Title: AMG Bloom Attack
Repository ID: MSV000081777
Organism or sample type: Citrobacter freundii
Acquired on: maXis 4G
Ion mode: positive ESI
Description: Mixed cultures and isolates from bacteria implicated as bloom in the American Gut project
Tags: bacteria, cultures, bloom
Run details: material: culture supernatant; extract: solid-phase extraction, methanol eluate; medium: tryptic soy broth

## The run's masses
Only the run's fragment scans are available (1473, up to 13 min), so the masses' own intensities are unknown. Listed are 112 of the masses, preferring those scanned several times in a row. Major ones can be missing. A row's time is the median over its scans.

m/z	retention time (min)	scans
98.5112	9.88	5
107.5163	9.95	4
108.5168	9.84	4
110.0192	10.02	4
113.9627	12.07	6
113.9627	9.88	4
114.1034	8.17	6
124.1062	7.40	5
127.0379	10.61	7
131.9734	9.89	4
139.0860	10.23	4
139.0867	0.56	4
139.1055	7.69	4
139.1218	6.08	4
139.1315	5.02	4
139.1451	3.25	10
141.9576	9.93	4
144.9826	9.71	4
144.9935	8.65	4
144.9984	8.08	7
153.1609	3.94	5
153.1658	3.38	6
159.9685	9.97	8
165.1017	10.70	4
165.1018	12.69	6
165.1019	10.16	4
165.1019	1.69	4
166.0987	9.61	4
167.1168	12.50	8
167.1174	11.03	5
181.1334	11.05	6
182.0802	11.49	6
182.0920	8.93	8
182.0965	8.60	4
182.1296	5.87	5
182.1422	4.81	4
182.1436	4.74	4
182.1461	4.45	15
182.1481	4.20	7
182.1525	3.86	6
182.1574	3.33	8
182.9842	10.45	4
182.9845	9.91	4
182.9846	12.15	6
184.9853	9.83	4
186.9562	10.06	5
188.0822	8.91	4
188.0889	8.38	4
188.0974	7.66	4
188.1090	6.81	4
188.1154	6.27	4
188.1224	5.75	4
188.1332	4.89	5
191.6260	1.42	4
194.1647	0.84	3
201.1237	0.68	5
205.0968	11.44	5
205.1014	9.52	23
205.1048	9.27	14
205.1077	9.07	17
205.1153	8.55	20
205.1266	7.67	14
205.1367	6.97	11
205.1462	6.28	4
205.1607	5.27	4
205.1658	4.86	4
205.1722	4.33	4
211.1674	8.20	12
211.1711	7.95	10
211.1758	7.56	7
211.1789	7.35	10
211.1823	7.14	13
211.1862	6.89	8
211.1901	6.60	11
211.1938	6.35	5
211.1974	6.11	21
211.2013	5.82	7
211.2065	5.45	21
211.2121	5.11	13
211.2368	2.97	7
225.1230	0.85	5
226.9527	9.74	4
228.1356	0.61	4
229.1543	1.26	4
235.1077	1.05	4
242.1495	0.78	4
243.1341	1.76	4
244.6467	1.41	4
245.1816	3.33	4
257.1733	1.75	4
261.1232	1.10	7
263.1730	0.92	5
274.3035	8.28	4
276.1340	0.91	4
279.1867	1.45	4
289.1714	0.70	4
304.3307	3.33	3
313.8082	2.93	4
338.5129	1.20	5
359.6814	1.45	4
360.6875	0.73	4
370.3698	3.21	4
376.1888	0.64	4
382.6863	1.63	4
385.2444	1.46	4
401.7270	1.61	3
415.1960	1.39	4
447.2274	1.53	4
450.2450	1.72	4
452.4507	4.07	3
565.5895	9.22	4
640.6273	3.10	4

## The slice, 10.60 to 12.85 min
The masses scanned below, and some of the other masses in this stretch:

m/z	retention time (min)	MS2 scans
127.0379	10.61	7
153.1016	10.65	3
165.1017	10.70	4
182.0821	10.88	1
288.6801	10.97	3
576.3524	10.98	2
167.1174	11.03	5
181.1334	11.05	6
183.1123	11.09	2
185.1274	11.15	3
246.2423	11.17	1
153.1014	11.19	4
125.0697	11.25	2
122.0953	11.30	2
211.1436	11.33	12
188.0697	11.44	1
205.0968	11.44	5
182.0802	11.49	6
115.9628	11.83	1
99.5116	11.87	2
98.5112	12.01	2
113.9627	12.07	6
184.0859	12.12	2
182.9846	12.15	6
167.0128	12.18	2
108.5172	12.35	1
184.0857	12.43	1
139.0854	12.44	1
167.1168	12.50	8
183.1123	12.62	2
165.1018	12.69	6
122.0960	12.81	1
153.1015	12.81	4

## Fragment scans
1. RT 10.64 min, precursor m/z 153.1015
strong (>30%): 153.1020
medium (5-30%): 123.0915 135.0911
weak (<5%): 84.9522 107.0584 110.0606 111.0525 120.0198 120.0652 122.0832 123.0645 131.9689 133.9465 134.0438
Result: Likely formula C8H12N2O ([M+H]+, ion C8H13N2O+).

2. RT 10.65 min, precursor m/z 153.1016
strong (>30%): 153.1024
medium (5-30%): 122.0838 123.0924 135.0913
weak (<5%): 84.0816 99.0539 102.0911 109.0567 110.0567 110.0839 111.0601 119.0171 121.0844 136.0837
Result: Likely formula C8H12N2O ([M+H]+, ion C8H13N2O+).

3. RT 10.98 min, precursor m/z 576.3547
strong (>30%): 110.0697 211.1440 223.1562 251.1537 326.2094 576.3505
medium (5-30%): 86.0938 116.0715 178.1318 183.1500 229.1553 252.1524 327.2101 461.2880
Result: Likely formula C28H45N7O6 ([M+H]+, ion C28H46N7O6+).
Possible structures for C28H45N7O6 [M+H]+ (probability): 13% CC(C)CC(NC(=O)C1CCCN1C(=O)C(CC(C)C)NC(=O)C(N)Cc1cnc[nH]1)C(=O)N1CCCC1C(=O)O; 4% CCC(C)C(NC(=O)C1CCCN1C(=O)C(NC(=O)C(N)Cc1cnc[nH]1)C(C)CC)C(=O)N1CCCC1C(=O)O (in silico); 3% CCC(C)C(NC(=O)C(N)Cc1cnc[nH]1)C(=O)N1CCCC1C(=O)NC(CC(C)C)C(=O)N1CCCC1C(=O)O (in silico); 80% other

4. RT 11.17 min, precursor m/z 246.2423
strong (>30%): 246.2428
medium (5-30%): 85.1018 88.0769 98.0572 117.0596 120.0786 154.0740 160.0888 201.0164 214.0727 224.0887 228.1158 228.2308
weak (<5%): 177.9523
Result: Best ion formula, uncertain: C14H32NO2+. A better scan would help confirm this.

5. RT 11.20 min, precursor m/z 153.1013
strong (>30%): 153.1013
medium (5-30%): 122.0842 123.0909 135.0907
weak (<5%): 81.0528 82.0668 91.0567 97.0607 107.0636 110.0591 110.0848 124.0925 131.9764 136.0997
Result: Likely formula C8H12N2O ([M+H]+, ion C8H13N2O+).

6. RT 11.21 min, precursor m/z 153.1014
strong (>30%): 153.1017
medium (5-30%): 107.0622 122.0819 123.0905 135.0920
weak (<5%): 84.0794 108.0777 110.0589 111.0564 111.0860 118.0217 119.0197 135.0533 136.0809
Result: Likely formula C8H12N2O ([M+H]+, ion C8H13N2O+).

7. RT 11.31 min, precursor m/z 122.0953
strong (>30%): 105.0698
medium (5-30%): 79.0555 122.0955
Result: Ion formula C8H12N+; adduct and structure open.

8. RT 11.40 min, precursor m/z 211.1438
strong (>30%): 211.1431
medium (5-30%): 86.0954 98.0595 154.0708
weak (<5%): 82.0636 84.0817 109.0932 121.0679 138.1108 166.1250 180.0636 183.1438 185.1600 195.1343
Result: Ion formula C11H19N2O2+; adduct and structure open.
Possible structures for C11H18N2O2 [M+H]+ (probability): 15% Cyclo(proline-leucine), CC(C)CC1NC(=O)C2CCCN2C1=O; 4% CCCCC1NC(=O)C2CCCN2C1=O; 81% other

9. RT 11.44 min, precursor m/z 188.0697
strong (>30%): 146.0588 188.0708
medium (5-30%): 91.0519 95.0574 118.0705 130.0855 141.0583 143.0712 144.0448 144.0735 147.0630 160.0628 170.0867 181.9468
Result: Best ion formula, uncertain: C11H10NO2+.

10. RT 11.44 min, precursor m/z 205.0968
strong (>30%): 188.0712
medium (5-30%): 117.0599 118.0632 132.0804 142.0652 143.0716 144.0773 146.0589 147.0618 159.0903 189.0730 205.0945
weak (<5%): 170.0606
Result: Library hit: Tryptophan; C11H12N2O2; [M+H]+; NC(Cc1c[nH]c2ccccc12)C(=O)O. The isomer O=C(O)CNCc1c[nH]c2ccccc12 fits about as well.

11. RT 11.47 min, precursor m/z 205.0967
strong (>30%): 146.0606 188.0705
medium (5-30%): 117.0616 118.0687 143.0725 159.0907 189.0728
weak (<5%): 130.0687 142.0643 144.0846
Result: [M+H]+ of C11H12N2O2, probably Tryptophan, NC(Cc1c[nH]c2ccccc12)C(=O)O.
Possible structures for C11H12N2O2 [M+H]+ (probability): 82% Tryptophan, NC(Cc1c[nH]c2ccccc12)C(=O)O; 18% other

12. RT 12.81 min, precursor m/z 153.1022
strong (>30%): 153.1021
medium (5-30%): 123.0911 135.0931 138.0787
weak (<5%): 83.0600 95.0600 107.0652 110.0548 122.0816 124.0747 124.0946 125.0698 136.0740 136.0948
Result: Likely formula C8H12N2O ([M+H]+, ion C8H13N2O+).

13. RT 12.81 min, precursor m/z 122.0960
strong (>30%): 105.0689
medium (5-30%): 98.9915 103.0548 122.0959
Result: Ion formula C8H12N+; adduct and structure open.

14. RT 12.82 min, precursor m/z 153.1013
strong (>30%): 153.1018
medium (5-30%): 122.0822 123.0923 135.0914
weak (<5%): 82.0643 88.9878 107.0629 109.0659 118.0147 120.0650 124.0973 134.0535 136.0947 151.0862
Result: Likely formula C8H12N2O ([M+H]+, ion C8H13N2O+).

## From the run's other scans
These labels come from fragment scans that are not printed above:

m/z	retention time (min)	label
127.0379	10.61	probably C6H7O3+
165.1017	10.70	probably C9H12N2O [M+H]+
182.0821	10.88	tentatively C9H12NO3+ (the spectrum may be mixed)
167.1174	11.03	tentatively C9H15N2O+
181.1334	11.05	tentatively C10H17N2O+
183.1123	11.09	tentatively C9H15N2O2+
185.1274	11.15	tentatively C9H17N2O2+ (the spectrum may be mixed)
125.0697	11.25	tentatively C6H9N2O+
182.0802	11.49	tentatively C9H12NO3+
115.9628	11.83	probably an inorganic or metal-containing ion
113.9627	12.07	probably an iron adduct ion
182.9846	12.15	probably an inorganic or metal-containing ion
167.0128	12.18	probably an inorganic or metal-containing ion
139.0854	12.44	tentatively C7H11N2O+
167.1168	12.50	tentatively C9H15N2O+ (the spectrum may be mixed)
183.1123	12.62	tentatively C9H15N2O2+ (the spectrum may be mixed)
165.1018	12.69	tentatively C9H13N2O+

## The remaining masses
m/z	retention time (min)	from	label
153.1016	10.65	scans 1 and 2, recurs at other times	probably C8H12N2O [M+H]+ (perhaps background, or a peak's tail)
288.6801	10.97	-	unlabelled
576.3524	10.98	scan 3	probably C28H45N7O6 [M+H]+
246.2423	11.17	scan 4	tentatively C14H32NO2+
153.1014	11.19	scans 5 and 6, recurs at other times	probably C8H12N2O [M+H]+ (perhaps background, or a peak's tail)
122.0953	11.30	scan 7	C8H12N+
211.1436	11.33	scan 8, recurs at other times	C11H19N2O2+ (perhaps background, or a peak's tail)
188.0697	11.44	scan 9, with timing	probably [M+H-NH3]+ of the molecule that gives 205.0968 (putatively Tryptophan or an isomer)
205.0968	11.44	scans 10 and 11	putatively Tryptophan or an isomer, C11H12N2O2 [M+H]+
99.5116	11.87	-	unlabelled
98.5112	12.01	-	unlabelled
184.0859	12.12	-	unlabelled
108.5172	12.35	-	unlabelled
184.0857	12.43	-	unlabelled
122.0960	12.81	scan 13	C8H12N+
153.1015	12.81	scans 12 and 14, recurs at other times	probably C8H12N2O [M+H]+ (perhaps background, or a peak's tail)

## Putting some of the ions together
- At 11.44 min, 2 masses probably come from one molecule, putatively Tryptophan or an isomer (C11H12N2O2): 205.0968 [M+H]+ and 188.0697 [M+H-NH3]+.